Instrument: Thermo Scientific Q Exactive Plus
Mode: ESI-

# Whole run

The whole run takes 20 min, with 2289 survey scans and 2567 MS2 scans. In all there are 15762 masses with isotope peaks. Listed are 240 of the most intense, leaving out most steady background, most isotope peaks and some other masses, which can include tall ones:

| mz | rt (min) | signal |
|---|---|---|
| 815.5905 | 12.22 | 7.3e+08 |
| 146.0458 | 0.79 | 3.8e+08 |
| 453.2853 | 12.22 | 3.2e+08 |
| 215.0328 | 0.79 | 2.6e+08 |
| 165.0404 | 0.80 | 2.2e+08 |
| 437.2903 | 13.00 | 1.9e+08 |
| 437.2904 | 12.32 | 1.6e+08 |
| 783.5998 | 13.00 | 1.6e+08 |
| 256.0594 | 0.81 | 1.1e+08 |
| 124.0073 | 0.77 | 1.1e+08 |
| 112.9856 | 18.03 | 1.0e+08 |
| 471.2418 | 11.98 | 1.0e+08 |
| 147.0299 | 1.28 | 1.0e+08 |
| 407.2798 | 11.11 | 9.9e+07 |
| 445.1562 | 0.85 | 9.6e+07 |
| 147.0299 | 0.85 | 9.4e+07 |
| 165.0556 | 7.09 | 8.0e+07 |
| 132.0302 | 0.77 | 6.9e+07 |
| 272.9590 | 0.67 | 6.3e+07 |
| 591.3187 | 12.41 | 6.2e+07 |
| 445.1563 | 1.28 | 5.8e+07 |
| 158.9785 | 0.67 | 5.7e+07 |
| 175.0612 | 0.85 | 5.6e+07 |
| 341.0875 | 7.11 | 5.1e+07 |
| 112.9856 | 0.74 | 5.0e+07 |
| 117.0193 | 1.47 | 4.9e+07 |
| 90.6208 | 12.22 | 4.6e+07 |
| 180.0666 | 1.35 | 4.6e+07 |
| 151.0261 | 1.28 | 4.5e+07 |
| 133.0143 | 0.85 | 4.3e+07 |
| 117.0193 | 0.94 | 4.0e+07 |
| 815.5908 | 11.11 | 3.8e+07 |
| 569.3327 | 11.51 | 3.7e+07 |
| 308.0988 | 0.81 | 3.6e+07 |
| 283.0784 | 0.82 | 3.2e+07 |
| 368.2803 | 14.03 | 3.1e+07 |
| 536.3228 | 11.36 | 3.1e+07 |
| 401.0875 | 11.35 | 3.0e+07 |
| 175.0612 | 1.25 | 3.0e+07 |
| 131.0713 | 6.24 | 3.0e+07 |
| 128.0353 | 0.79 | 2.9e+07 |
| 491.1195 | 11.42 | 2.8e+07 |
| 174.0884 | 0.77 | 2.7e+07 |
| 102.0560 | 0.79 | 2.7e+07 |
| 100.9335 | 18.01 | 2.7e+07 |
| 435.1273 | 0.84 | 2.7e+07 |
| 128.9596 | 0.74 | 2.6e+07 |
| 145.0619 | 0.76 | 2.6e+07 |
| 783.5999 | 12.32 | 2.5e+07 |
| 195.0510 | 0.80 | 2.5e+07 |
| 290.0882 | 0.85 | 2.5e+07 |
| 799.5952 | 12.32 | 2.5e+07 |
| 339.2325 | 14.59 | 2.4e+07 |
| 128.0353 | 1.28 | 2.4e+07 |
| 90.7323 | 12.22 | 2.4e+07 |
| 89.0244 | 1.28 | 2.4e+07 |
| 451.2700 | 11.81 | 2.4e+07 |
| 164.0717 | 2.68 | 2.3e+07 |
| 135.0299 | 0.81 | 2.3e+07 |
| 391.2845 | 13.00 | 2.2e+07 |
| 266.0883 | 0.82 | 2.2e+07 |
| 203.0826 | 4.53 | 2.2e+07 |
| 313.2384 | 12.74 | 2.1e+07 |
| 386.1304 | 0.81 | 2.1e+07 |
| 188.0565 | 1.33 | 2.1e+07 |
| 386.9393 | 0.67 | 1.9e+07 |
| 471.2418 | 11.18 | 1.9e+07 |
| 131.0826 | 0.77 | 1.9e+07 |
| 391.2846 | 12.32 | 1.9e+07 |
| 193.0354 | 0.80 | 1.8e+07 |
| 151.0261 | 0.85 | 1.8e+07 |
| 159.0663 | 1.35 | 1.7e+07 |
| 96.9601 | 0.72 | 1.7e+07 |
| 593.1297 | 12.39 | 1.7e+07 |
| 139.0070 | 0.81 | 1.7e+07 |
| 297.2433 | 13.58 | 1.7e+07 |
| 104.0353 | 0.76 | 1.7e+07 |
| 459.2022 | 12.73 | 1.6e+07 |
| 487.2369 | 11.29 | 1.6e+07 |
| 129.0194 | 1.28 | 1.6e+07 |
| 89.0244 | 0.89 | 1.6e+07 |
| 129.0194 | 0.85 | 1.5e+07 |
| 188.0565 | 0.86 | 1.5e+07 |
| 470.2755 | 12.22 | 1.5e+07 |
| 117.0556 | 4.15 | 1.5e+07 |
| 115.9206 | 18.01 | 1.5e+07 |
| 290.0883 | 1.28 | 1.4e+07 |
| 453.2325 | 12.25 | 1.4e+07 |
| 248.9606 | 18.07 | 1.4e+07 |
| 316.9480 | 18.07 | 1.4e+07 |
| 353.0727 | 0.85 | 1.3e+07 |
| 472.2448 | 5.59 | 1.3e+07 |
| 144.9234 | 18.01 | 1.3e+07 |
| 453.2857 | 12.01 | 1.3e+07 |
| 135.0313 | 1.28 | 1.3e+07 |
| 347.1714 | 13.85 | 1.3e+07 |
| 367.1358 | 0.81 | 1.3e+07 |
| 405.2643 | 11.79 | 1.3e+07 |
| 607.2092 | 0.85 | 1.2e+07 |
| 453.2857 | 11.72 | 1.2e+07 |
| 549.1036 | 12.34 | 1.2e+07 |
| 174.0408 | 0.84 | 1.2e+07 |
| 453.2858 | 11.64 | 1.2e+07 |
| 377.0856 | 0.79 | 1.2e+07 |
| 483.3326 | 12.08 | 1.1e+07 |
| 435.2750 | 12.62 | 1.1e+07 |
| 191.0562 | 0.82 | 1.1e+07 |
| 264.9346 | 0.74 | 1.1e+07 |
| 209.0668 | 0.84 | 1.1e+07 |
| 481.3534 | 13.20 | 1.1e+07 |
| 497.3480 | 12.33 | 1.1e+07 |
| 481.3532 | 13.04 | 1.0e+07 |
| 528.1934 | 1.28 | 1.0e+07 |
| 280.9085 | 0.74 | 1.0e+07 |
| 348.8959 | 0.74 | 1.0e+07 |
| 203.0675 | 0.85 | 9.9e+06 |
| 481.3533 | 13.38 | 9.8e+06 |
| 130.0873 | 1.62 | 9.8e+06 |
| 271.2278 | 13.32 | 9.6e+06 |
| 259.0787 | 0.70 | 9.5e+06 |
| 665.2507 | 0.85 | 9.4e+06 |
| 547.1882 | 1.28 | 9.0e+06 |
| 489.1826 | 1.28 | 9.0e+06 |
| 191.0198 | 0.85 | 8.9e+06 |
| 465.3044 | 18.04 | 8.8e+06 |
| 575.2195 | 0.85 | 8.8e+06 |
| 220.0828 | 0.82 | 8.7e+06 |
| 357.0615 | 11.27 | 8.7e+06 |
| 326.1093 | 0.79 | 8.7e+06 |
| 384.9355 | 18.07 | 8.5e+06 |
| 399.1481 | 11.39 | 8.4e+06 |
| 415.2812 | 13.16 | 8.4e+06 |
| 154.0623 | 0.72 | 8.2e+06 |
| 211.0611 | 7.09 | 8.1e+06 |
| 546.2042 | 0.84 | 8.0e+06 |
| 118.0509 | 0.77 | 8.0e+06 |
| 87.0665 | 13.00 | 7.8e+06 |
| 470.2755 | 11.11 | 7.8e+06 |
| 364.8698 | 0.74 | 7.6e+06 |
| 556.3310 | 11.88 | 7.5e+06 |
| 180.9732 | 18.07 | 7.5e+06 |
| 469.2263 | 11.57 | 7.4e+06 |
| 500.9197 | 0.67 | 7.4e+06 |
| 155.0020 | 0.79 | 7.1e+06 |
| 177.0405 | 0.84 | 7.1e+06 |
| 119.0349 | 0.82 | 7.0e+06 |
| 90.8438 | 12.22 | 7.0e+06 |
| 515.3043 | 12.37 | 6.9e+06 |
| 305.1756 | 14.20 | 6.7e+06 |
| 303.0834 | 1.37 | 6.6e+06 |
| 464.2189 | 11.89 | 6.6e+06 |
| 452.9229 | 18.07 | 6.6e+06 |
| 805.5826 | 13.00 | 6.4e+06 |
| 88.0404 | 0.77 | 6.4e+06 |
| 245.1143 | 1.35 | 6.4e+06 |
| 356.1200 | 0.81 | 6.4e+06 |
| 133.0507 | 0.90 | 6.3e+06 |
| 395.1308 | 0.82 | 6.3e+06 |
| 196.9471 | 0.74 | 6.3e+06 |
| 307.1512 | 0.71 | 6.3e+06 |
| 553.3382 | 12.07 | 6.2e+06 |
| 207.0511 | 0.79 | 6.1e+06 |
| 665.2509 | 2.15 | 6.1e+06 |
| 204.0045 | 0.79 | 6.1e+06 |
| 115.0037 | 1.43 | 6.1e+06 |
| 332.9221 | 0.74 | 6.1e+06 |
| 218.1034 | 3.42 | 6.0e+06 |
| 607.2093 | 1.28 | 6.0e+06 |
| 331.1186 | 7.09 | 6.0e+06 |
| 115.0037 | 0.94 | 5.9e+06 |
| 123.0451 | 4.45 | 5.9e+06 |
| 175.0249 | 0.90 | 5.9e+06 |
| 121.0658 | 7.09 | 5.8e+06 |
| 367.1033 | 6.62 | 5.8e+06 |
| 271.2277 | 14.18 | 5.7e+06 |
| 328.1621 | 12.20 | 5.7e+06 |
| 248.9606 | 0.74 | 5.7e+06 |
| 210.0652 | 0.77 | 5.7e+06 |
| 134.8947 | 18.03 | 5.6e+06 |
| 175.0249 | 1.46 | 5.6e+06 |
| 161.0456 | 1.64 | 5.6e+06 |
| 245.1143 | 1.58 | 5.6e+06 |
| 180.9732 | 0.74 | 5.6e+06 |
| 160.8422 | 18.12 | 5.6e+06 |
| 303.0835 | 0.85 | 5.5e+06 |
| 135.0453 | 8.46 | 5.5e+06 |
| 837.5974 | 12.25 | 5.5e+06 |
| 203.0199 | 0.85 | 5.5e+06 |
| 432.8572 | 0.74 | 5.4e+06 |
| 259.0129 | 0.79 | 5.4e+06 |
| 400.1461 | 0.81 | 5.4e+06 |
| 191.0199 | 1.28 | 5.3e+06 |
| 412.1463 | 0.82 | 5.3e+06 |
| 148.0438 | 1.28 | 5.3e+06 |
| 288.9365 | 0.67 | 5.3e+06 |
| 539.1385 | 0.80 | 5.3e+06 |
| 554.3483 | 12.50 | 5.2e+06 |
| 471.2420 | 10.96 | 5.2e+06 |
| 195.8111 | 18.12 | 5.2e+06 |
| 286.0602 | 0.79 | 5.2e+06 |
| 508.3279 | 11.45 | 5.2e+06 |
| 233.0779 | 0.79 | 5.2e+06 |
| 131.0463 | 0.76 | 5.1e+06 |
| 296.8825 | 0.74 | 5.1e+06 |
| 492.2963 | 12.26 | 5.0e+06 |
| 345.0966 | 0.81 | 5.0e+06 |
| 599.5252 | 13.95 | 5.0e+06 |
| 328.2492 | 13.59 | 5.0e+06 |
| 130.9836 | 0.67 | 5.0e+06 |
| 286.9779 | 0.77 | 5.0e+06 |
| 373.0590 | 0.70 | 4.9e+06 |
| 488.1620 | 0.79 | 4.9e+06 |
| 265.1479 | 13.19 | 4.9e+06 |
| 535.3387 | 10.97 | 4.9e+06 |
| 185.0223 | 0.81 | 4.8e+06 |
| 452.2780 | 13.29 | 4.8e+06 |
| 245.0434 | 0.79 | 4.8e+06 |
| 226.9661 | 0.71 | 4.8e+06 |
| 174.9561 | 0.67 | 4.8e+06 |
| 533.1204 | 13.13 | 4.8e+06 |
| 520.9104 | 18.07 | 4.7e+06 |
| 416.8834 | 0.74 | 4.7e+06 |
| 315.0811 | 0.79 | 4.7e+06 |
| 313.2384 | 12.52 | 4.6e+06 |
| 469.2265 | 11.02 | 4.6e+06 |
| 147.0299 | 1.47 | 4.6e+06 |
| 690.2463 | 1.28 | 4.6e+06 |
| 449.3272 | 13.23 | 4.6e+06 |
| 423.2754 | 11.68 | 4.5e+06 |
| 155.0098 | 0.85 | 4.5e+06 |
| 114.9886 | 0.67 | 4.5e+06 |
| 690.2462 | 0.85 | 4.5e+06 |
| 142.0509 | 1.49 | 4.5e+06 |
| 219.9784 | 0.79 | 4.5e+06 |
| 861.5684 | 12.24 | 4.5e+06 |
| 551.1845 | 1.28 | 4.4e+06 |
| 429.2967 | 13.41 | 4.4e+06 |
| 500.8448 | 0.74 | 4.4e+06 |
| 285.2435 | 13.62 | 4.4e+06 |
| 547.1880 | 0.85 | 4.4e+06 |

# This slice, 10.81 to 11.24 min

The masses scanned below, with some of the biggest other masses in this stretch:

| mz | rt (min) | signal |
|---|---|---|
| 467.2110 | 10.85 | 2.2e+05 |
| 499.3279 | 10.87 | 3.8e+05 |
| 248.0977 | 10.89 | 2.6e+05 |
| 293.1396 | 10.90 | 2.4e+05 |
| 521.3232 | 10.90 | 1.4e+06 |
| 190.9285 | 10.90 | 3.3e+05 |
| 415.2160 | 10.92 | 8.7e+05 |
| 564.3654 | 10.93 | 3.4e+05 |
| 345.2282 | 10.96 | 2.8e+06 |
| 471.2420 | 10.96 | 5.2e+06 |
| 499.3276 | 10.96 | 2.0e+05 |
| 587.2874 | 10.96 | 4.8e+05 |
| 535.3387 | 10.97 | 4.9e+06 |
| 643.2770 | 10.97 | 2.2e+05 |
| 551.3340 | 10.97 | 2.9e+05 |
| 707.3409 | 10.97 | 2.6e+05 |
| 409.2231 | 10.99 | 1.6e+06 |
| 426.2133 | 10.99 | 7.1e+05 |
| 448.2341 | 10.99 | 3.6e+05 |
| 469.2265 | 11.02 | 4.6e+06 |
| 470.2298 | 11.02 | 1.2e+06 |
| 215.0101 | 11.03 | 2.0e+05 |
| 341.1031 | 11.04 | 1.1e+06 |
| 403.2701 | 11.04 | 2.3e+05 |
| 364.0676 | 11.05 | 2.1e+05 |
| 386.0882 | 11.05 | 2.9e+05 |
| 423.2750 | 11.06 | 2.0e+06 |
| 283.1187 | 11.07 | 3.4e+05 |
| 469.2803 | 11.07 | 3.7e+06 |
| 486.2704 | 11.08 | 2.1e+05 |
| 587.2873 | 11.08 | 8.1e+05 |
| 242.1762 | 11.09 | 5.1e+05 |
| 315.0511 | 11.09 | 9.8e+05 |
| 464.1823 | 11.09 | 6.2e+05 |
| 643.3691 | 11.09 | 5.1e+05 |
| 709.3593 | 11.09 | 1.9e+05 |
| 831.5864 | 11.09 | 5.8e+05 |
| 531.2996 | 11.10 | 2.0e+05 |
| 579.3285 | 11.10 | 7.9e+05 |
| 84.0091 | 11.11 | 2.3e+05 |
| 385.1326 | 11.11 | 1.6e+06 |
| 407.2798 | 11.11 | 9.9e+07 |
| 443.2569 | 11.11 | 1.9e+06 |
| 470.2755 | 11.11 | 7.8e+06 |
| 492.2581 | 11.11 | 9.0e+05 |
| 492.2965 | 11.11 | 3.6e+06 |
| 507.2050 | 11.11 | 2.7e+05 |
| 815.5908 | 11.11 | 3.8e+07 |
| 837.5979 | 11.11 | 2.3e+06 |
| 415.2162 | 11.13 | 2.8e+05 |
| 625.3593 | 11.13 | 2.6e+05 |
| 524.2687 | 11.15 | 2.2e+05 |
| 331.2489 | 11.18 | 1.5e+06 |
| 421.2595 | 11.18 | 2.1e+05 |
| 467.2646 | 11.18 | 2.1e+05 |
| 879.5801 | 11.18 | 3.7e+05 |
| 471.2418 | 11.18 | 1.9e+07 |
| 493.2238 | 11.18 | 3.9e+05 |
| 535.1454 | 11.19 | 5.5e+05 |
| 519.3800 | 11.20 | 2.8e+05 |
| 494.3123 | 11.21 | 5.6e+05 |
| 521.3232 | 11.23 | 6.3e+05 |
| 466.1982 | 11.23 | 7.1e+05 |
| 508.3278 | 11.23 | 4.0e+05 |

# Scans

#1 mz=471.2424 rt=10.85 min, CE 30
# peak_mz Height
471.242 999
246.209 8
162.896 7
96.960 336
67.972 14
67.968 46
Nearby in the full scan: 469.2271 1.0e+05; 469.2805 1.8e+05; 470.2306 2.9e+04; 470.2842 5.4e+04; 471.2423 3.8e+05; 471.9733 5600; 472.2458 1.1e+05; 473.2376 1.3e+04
C24H39O7S-; most likely C24H40O7S as [M-H]-. No structure assigned. Likely class: Steroids and steroid derivatives.
Assigned peaks:
- 96.960 HO4S-
- 471.242 precursor
Structure candidates for C24H40O7S [M-H]-, most likely first:
- Ursodeoxycholic acid 3-sulfate, CC(CCC(=O)O)C1CCC2C3C(O)CC4CC(OS(=O)(=O)O)CCC4(C)C3CCC12C, p=25%
- CC(CCC(=O)O)C1CCC2C3CCC4CC(O)(OS(=O)(=O)O)CCC4(C)C3CCC12C, p=11%
- Chenodeoxycholic acid sulfate, CC(CCC(=O)O)C1CCC2C3C(OS(=O)(=O)O)CC4CC(O)CCC4(C)C3CCC12C, p=7%
- CC(CCC(=O)O)C1CCC2C3CCC4CC(OS(=O)(=O)O)CCC4(C)C3CC(O)C12C, p=6%
- deoxycholic acid sulfate, CC(CCC(=O)OS(=O)(=O)O)C1CCC2C3C(O)CC4CCCCC4(C)C3CC(O)C12C, p=6%
- none of these, p=45%

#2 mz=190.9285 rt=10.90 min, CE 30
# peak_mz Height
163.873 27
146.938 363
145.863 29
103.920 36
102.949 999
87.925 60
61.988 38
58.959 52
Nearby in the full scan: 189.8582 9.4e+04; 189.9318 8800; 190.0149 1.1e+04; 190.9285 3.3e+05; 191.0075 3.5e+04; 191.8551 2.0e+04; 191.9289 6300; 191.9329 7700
Likely inorganic or metal-containing ion.

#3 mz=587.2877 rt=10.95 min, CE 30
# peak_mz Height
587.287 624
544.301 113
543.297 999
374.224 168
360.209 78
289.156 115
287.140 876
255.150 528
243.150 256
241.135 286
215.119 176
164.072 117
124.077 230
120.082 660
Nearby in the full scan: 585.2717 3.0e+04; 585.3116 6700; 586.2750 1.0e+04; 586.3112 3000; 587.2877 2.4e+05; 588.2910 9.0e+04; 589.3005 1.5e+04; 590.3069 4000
C33H39N4O6-; most likely C33H40N4O6 as [M-H]-. No structure assigned. Likely class: Tetrapyrroles and derivatives.
Assigned peaks:
- 120.082 C8H10N-
- 124.077 C7H10NO-
- 164.072 C9H10NO2-
- 215.119 C13H15N2O-
- 241.135 C15H17N2O-
- 243.150 C15H19N2O-
- 255.150 C16H19N2O-
- 287.140 C16H19N2O3-
- 289.156 C16H21N2O3-
- 374.224 C24H28N3O-
- 543.297 C32H39N4O4- (loss of CO2)
- 587.287 precursor
Structure candidates for C33H40N4O6 [M-H]-, most likely first:
- CCC1=C(C)C(C=c2[nH]c(=Cc3[nH]c(CC4NC(=O)C(C)=C4CC)c(C)c3CCC(=O)O)c(CCC(=O)O)c2C)=NC1=O, p=26%
- C=CC1=C(C)C(=O)NC1Cc1[nH]c(Cc2[nH]c3c(c2C)C(=O)CC3=C2NC(C(=O)O)C(C)C2CCC(=O)O)c(CC)c1C, p=7%
- CCC1=C(C)C(=O)NC1=Cc1[nH]c(Cc2[nH]c(C=C3NC(=O)C(C)=C3CC)c(CCC(=O)O)c2C)c(C)c1CCC(=O)O, p=4%
- none of these, p=63%

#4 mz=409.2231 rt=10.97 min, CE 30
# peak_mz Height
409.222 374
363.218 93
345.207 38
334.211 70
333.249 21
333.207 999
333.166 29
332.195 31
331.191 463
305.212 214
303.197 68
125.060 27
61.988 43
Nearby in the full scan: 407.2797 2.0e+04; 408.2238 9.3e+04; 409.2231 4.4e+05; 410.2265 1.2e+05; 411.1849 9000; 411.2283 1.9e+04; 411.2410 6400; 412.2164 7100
The ion is C22H33O7-.
Assigned peaks:
- 303.197 C19H27O3-
- 305.212 C19H29O3-
- 331.191 C20H27O4- (loss of C2H6O3)
- 333.207 C20H29O4- (loss of C2H4O3)
- 363.218 C21H31O5- (loss of CH2O2)
- 409.222 precursor

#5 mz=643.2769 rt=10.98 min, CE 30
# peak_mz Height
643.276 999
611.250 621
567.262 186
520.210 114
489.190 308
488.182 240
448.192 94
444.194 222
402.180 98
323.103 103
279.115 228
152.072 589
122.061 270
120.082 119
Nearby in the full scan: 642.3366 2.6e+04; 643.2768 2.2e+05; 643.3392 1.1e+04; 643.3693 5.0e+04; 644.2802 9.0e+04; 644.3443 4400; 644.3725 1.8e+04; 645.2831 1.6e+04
C35H39N4O8-; most likely C35H40N4O8 as [M-H]-. No structure assigned. Likely class: Tetrapyrroles and derivatives.
Assigned peaks:
- 120.082 C8H10N-
- 122.061 C7H8NO-
- 152.072 C8H10NO2-
- 279.115 C17H15N2O2-
- 323.103 C18H15N2O4-
- 402.180 C21H26N2O6-•
- 448.192 C30H26NO3-
- 488.182 C27H26N3O6-
- 489.190 C29H29O7-
- 611.250 C34H35N4O7- (loss of CH4O)
- 643.276 precursor
Structure candidates for C35H40N4O8 [M-H]-, most likely first:
- C=CC1=C(C)C(Cc2[nH]c(C3c4[nH]c(Cc5[nH]c(C=O)c(C)c5CCO)c(C)c4C(=O)C3C(=O)OC)c(CCC(=O)O)c2C)NC1=O, p=29%
- none of these, p=71%

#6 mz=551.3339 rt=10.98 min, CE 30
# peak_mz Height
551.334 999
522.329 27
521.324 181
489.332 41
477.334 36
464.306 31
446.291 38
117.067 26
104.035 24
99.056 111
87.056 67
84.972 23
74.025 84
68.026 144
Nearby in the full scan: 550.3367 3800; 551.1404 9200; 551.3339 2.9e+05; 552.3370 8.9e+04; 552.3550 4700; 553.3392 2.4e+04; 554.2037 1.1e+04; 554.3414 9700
Ion formula probably C29H47N2O8-.
Assigned peaks:
- 74.025 C2H4NO2-
- 87.056 C3H7N2O-
- 99.056 C4H7N2O-
- 104.035 C3H6NO3-
- 117.067 C4H9N2O2-
- 446.291 C26H40NO5-
- 477.334 C27H45N2O5- (loss of C2H2O3)
- 489.332 C28H45N2O5- (loss of CH2O3)
- 521.324 C28H45N2O7- (loss of CH2O)
- 551.334 precursor

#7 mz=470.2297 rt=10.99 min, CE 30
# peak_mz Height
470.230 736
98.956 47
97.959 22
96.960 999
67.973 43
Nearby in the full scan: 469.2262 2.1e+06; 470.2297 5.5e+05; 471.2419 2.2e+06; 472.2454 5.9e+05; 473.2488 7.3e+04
Ion formula probably C24H37O7S-. The selected precursor is its M+1 isotope peak.

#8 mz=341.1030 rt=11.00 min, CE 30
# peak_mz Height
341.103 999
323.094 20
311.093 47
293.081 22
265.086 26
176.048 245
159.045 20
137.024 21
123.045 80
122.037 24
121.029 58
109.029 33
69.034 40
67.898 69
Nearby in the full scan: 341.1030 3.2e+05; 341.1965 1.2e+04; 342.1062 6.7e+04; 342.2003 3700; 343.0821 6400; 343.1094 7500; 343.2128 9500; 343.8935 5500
C19H17O6-; most likely C19H18O6 as [M-H]-. No structure assigned.
Assigned peaks:
- 69.034 C4H5O-
- 109.029 C6H5O2-
- 121.029 C7H5O2-
- 123.045 C7H7O2-
- 137.024 C7H5O3-
- 159.045 C10H7O2-
- 176.048 C10H8O3-•
- 293.081 C18H13O4- (loss of CH4O2)
- 311.093 C18H15O5- (loss of CH2O)
- 341.103 precursor
Structure candidates for C19H18O6 [M-H]-, most likely first:
- sesamin monocatechol, Oc1ccc(C2OCC3C(c4ccc5c(c4)OCO5)OCC23)cc1O, p=26%
- none of these, p=74%

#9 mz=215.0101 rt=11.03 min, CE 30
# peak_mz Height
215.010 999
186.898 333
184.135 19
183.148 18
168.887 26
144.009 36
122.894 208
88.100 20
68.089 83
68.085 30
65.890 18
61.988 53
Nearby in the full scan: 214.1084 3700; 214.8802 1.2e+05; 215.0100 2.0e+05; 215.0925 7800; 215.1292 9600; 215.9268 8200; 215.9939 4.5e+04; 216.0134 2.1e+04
Likely inorganic or metal-containing ion.

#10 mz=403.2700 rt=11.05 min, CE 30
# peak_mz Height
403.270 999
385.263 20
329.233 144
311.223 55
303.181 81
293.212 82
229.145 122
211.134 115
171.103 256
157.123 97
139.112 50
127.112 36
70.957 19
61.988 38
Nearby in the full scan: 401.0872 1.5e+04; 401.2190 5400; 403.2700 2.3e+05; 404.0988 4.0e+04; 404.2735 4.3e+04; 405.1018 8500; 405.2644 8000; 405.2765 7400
The ion is C21H39O7-. Likely class: Fatty Acyls.
Assigned peaks:
- 127.112 C8H15O-
- 139.112 C9H15O-
- 157.123 C9H17O2-
- 171.103 C9H15O3-
- 211.134 C12H19O3-
- 229.145 C12H21O4-
- 293.212 C18H29O3-
- 303.181 C15H27O6-
- 311.223 C18H31O4- (loss of C3H8O3)
- 329.233 C18H33O5- (loss of C3H6O2)
- 403.270 precursor

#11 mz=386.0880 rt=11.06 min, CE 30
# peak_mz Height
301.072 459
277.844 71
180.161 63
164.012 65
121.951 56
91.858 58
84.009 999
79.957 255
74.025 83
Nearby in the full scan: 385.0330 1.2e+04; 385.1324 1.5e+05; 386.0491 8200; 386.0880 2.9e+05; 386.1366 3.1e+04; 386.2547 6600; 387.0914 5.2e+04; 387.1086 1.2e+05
Candidate ion formulas, none certain: C19H16NO8-, score 0.90. The first would be C19H17NO8 as [M-H]-. Under C19H16NO8-: fragments: 301.072 C16H13O6-, 84.009 C3H2NO2-, 74.025 C2H4NO2-. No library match.

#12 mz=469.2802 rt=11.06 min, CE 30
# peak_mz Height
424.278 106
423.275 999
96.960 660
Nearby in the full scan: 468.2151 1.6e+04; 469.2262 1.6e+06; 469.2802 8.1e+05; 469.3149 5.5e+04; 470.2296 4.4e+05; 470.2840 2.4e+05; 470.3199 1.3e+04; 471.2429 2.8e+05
Ion formula probably C25H41O8-. Likely class: Steroids and steroid derivatives. The spectrum may be mixed.
Assigned peaks:
- 423.275 C24H39O6- (loss of CH2O2)

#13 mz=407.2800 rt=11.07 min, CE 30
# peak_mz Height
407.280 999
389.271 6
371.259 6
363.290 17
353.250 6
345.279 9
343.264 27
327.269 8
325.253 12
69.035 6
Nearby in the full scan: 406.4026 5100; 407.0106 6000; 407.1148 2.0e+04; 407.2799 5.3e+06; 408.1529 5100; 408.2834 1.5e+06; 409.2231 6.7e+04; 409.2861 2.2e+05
Formula C24H40O5, ion [M-H]-. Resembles cholic acid (CC(CCC(=O)O)C1CCC2C3C(O)CC4CC(O)CCC4(C)C3CC(O)C12C) but not peak for peak; possibly an isomer. Compound class: Lipids and lipid-like molecules / Steroids and steroid derivatives.
Assigned peaks:
- 325.253 C23H33O-
- 327.269 C23H35O- (loss of CH4O4)
- 343.264 C23H35O2- (loss of CH2O2 + H2O)
- 345.279 C23H37O2- (loss of CH2O3)
- 363.290 C23H39O3- (loss of CO2)
- 371.259 C24H35O3- (loss of 2 H2O)
- 407.280 precursor

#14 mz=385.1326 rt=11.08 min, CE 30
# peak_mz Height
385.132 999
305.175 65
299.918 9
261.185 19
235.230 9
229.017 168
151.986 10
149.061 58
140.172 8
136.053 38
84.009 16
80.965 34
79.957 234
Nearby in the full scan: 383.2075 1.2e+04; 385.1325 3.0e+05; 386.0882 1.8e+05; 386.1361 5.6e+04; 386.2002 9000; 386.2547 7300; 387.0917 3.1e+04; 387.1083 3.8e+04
C18H25O7S-; most likely C18H26O7S as [M-H]-. No structure assigned. Likely class: Benzopyrans.
Assigned peaks:
- 80.965 HO3S-
- 136.053 C8H8O2-•
- 149.061 C9H9O2-
- 229.017 C9H9O5S-
- 261.185 C17H25O2-
- 305.175 C18H25O4- (loss of SO3)
- 385.132 precursor
Structure candidates for C18H26O7S [M-H]-, most likely first:
- Cc1c(OS(=O)(=O)O)cc2c(c1C)OC(C)(CCCC(C)C(=O)O)CC2 (in silico), p=20%
- none of these, p=80%

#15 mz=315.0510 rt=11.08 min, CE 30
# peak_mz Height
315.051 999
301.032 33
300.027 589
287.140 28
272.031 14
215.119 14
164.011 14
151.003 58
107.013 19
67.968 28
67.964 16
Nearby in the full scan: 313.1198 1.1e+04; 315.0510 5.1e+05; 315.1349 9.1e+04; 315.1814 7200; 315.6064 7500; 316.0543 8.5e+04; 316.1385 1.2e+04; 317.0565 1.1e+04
[M-H]- of Isorhamnetin (C16H12O7); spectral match. c1(O)cc(O)cc2oc(-c3ccc(O)c(OC)c3)c(O)c(=O)c12 The spectrum does not separate it from Tamarixetin (COc1ccc(-c2oc3cc(O)cc(O)c3c(=O)c2O)cc1O). Compound class: Phenylpropanoids and polyketides / Flavonoids.
Assigned peaks:
- 300.027 C15H8O7-•
- 315.051 precursor

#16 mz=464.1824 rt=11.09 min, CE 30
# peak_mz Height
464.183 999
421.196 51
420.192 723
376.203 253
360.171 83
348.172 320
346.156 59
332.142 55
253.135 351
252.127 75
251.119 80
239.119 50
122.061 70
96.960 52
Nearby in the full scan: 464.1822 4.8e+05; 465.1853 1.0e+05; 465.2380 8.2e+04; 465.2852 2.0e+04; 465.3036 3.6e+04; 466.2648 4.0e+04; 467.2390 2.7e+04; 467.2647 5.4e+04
C25H26N3O6-; most likely C25H27N3O6 as [M-H]-. No structure assigned. Likely class: Tetrapyrroles and derivatives.
Assigned peaks:
- 122.061 C7H8NO-
- 239.119 C15H15N2O-
- 251.119 C16H15N2O-
- 252.127 C16H16N2O-•
- 253.135 C16H17N2O-
- 346.156 C21H20N3O2-
- 348.172 C21H22N3O2-
- 360.171 C22H22N3O2-
- 376.203 C23H26N3O2- (loss of C2O4)
- 420.192 C24H26N3O4- (loss of CO2)
- 464.183 precursor
Structure candidates for C25H27N3O6 [M-H]-, most likely first:
- Uroerythrin, C=CC1=C(C)C(=O)N=C1C=c1[nH]c(=Cc2[nH]c(O)c(C)c2CCC(=O)O)c(CCC(=O)O)c1C, p=43%
- C=CC1=C(C)C(C=c2[nH]c(=Cc3[nH]c(O)c(C)c3CCC(=O)O)c(CCC(=O)O)c2C)=NC1=O, p=23%
- none of these, p=34%

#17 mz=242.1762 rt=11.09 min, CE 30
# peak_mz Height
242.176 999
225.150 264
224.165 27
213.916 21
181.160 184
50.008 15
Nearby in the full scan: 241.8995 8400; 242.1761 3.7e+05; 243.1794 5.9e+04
C13H24NO3-; most likely C13H25NO3 as [M-H]-. No structure assigned. Likely class: Fatty Acyls.
Assigned peaks:
- 181.160 C12H21O- (loss of CH3NO2)
- 224.165 C13H22NO2- (loss of H2O)
- 225.150 C13H21O3- (loss of NH3)
- 242.176 precursor
Structure candidates for C13H25NO3 [M-H]-, most likely first:
- 13-amino-13-oxotridecanoic acid, NC(=O)CCCCCCCCCCCC(=O)O (in silico), p=17%
- none of these, p=83%

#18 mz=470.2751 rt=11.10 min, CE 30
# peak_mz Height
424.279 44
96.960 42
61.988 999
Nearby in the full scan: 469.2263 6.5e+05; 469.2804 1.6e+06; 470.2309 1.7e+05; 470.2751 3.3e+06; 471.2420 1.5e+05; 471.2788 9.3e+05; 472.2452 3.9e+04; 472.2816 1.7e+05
Appears at about the same time as scan 13, and together they fit one molecule, C24H40O5, as [M-H]- there and [M+NO3]- here. The ion is then C24H40NO8-.

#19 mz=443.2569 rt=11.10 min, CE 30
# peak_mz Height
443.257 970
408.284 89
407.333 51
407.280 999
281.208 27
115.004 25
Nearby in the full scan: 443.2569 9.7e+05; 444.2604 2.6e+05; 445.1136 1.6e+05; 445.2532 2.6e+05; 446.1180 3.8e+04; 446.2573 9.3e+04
Comes out with scan 13, and the two masses fit one molecule, C24H40O5, as [M-H]- there and [M+Cl]- here. The ion is then C24H40ClO5-.
Assigned peaks:
- 407.280 C24H39O5- (loss of HCl)
- 443.257 precursor
Structure candidates for C24H40O5 [M+Cl]-, most likely first:
- cholic acid, CC(CCC(=O)O)C1CCC2C3C(O)CC4CC(O)CCC4(C)C3CC(O)C12C, p=22%
- Muricholic acid, CC(CCC(=O)O)C1CCC2C3C(O)C(O)C4CC(O)CCC4(C)C3CCC12C, p=3%
- none of these, p=75%

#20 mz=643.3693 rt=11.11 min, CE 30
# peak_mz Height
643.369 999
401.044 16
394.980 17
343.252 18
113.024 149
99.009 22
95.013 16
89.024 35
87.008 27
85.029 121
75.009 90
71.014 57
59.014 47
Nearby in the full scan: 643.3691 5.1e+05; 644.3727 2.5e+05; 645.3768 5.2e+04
Candidate ion formulas, none certain: C33H55O12-, score 0.88. The first would be C33H56O12 as [M-H]-. Under C33H55O12-: assigned product ions: 113.024 C5H5O3-, 99.009 C4H3O3-, 95.013 C5H3O2-, 89.024 C3H5O3-, 87.008 C3H3O3-, 85.029 C4H5O2-, 75.009 C2H3O3-, 71.014 C3H3O2-, 59.014 C2H3O2-. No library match.

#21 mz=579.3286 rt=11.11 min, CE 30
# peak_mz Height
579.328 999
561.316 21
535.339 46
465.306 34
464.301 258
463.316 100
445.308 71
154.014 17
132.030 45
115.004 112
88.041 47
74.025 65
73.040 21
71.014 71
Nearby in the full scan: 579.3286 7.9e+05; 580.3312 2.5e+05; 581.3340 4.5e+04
The ion is C30H47N2O9-. Likely class: Steroids and steroid derivatives.
Assigned peaks:
- 71.014 C3H3O2-
- 73.040 C2H5N2O-
- 74.025 C2H4NO2-
- 88.041 C3H6NO2-
- 115.004 C4H3O4-
- 132.030 C4H6NO4-
- 154.014 C6H4NO4-
- 445.308 C26H41N2O4-
- 463.316 C26H43N2O5-
- 464.301 C26H42NO6-
- 535.339 C29H47N2O7- (loss of CO2)
- 561.316 C30H45N2O8- (loss of H2O)
- 579.328 precursor

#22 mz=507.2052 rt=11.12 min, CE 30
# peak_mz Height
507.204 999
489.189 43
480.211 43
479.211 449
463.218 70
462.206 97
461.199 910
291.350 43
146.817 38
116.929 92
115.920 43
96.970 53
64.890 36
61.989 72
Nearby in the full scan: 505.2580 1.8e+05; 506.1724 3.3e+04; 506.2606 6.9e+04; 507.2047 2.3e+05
Precursor loses CO to 479.211, CH2O2 to 461.199. Candidate ion formulas, none certain: C29H32ClN2O4-, score 0.20. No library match.

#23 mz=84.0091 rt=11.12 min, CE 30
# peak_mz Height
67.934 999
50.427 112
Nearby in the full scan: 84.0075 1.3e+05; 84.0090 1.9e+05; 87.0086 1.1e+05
Ion formula probably C3H2NO2-. This scan alone may not settle the call. Much of the strong signal is not assigned to this ion.

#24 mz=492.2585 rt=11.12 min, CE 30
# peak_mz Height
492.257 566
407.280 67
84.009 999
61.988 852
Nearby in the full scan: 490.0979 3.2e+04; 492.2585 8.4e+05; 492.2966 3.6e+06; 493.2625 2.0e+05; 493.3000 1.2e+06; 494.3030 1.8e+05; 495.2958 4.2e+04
Ion formula probably C24H39NNaO8-. This ion alone may not settle the call. The spectrum may be mixed.
Assigned peaks:
- 84.009 C3H2NO2-
- 492.257 precursor

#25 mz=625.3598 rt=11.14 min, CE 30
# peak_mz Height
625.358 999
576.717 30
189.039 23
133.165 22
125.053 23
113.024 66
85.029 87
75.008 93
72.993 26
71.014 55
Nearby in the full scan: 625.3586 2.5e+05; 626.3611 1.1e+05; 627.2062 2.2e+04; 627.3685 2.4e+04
No formula scored well. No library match.

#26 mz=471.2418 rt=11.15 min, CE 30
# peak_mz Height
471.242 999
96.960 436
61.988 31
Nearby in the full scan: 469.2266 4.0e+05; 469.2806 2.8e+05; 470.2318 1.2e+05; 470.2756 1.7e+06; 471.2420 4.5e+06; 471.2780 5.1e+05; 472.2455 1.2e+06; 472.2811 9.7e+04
Tentatively Ursodeoxycholic acid 3-sulfate, CC(CCC(=O)O)C1CCC2C3C(O)CC4CC(OS(=O)(=O)O)CCC4(C)C3CCC12C or a related isomer (C24H40O7S, [M-H]-). Likely class: Steroids and steroid derivatives.
Assigned peaks:
- 96.960 HO4S-
- 471.242 precursor
Structure candidates for C24H40O7S [M-H]-, most likely first:
- Ursodeoxycholic acid 3-sulfate, CC(CCC(=O)O)C1CCC2C3C(O)CC4CC(OS(=O)(=O)O)CCC4(C)C3CCC12C, p=10%
- 3-Ketopetromyzonol sulfate, CC(CCCOS(=O)(=O)O)C1CCC2C3C(O)CC4CC(=O)CCC4(C)C3CC(O)C12C, p=9%
- CC(CCCOS(=O)(=O)O)C1CCCC2C1C(O)CC1C2C(O)CC2CC(=O)CCC21C, p=5%
- deoxycholic acid 12-sulfate, CC(CCC(=O)O)C1CCC2C3CCC4CC(O)CCC4(C)C3CC(OS(=O)(=O)O)C12C, p=5%
- none of these, p=71%

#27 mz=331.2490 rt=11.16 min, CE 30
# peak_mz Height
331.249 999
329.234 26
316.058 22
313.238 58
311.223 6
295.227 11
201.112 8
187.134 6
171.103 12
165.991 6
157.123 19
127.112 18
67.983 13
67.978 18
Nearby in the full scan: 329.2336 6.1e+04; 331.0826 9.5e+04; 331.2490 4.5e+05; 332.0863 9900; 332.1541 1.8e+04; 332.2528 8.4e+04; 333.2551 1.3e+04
C18H35O5-; most likely C18H36O5 as [M-H]-. No structure assigned. Likely class: Fatty Acyls.
Assigned peaks:
- 127.112 C8H15O-
- 157.123 C9H17O2-
- 171.103 C9H15O3-
- 187.134 C10H19O3-
- 201.112 C10H17O4-
- 295.227 C18H31O3- (loss of 2 H2O)
- 313.238 C18H33O4- (loss of H2O)
- 331.249 precursor

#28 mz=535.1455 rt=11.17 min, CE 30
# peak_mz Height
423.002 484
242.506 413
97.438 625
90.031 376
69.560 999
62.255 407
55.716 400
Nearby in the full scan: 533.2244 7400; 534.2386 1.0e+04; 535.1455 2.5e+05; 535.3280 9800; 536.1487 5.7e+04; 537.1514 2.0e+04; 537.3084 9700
Ion formula probably C25H27O13-. This scan alone may not settle the call. Much of the strong signal is not assigned to this ion.

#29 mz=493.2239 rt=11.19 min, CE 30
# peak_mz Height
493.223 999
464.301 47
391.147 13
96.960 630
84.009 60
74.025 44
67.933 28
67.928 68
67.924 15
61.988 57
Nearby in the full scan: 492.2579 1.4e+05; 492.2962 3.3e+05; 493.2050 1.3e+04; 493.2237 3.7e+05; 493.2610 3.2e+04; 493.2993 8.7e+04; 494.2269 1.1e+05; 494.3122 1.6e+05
Comes out with scan 26, and the two masses fit one molecule, C24H40O7S, as [M-H]- there and [M+Na-2H]- here. Tentatively Ursodeoxycholic acid 3-sulfate, CC(CCC(=O)O)C1CCC2C3C(O)CC4CC(OS(=O)(=O)O)CCC4(C)C3CCC12C or a related isomer (C24H40O7S, [M+Na-2H]-). Likely class: Steroids and steroid derivatives. This ion alone may not settle the call.
Assigned peaks:
- 96.960 HO4S-
- 493.223 precursor

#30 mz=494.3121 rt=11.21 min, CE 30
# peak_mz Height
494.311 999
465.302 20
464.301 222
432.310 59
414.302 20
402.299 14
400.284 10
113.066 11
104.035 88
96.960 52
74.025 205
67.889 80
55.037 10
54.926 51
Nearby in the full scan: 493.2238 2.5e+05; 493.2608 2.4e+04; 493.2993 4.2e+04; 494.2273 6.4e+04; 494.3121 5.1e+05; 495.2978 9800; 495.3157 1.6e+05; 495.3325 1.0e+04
[M-H]- of C27H45NO7; probably Ser-CA, CC(CCC(=O)NC(CO)C(=O)O)C1CCC2C3C(O)CC4CC(O)CCC4(C)C3CC(O)C12C or a near isomer. Likely class: Steroids and steroid derivatives.
Assigned peaks:
- 74.025 C2H4NO2-
- 104.035 C3H6NO3-
- 400.284 C25H38NO3- (loss of C2H6O4)
- 414.302 C26H40NO3- (loss of CH4O4)
- 464.301 C26H42NO6- (loss of CH2O)
- 494.311 precursor

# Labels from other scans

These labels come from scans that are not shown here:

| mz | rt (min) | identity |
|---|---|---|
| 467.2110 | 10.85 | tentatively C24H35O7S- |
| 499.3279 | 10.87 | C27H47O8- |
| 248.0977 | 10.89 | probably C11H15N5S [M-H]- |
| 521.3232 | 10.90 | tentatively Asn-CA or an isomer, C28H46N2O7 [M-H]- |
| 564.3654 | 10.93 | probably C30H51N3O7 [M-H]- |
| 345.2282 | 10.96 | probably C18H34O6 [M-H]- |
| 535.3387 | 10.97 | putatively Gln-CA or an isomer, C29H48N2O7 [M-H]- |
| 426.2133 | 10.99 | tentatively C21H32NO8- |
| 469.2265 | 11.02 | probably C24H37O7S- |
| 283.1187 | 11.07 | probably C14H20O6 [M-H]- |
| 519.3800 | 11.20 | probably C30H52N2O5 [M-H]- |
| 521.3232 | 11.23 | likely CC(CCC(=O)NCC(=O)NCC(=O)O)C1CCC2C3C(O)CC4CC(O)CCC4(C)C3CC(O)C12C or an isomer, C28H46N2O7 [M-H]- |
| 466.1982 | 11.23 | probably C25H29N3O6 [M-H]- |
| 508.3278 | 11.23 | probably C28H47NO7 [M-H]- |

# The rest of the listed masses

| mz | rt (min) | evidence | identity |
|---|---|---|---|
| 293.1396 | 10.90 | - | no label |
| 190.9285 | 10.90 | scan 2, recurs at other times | probably an inorganic or metal-containing ion (perhaps background, or a peak's tail) |
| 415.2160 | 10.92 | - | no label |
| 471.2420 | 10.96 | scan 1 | probably C24H40O7S [M-H]- |
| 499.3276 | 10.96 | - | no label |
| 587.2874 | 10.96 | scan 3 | probably C33H40N4O6 [M-H]- |
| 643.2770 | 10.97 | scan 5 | probably C35H40N4O8 [M-H]- |
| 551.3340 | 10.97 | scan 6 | tentatively C29H47N2O8- |
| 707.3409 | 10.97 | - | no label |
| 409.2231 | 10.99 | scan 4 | C22H33O7- |
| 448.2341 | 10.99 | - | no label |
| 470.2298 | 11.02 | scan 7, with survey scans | probably an isotope peak of 469.2265 |
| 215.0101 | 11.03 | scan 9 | probably an inorganic or metal-containing ion |
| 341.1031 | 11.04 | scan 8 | probably C19H18O6 [M-H]- |
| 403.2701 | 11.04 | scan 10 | C21H39O7- |
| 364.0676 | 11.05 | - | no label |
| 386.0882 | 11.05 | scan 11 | no label |
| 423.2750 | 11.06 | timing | probably [M-H]- of the molecule that gives 469.2803 (tentatively C24H40O6) |
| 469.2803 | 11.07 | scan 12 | tentatively C25H41O8- (the spectrum may be mixed), which with 423.2750 and 486.2704 fits [M+HCOO]- of C24H40O6 |
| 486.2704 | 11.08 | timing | probably [M+NO3]- of the molecule that gives 469.2803 (tentatively C24H40O6) |
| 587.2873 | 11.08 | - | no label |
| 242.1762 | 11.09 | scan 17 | probably C13H25NO3 [M-H]- |
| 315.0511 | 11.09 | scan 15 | putatively Isorhamnetin or an isomer, C16H12O7 [M-H]- |
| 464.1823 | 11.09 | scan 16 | probably C25H27N3O6 [M-H]- |
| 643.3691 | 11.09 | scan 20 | no label |
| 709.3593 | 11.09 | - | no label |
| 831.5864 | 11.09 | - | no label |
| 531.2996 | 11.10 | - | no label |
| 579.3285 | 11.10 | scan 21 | C30H47N2O9- |
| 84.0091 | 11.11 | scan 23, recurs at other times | tentatively C3H2NO2- (the spectrum may be mixed) (perhaps background, or a peak's tail) |
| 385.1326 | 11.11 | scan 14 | probably C18H26O7S [M-H]- |
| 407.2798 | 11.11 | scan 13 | tentatively cholic acid or an isomer, C24H40O5 [M-H]- |
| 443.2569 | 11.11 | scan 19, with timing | probably [M+Cl]- of the molecule that gives 407.2798 (tentatively cholic acid or an isomer) |
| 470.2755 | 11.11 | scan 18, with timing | probably [M+NO3]- of the molecule that gives 407.2798 (tentatively cholic acid or an isomer) |
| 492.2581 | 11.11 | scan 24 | tentatively C24H39NNaO8- (the spectrum may be mixed) |
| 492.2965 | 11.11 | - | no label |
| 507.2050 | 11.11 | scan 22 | no label |
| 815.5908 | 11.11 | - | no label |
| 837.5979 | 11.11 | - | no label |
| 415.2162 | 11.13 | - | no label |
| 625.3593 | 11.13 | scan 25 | no label |
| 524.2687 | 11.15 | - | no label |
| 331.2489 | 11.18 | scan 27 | probably C18H36O5 [M-H]- |
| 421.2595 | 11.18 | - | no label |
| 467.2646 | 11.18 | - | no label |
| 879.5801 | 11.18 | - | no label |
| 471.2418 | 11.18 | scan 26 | tentatively Ursodeoxycholic acid 3-sulfate or an isomer, C24H40O7S [M-H]- |
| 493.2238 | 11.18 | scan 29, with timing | probably [M+Na-2H]- of the molecule that gives 471.2418 (tentatively Ursodeoxycholic acid 3-sulfate or an isomer) |
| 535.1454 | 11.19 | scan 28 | tentatively C25H27O13- (the spectrum may be mixed) |
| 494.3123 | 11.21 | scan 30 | likely Ser-CA or an isomer, C27H45NO7 [M-H]- |

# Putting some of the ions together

- At 11.07 min, 3 masses probably come from one molecule, C24H40O6: 469.2803 [M+HCOO]-, 423.2750 [M-H]- and 486.2704 [M+NO3]-.
- At 11.11 min, 3 masses probably come from one molecule, tentatively cholic acid or an isomer (C24H40O5): 407.2798 [M-H]-, 443.2569 [M+Cl]- and 470.2755 [M+NO3]-.
- At 11.18 min, 2 masses probably come from one molecule, tentatively Ursodeoxycholic acid 3-sulfate or an isomer (C24H40O7S): 471.2418 [M-H]- and 493.2238 [M+Na-2H]-.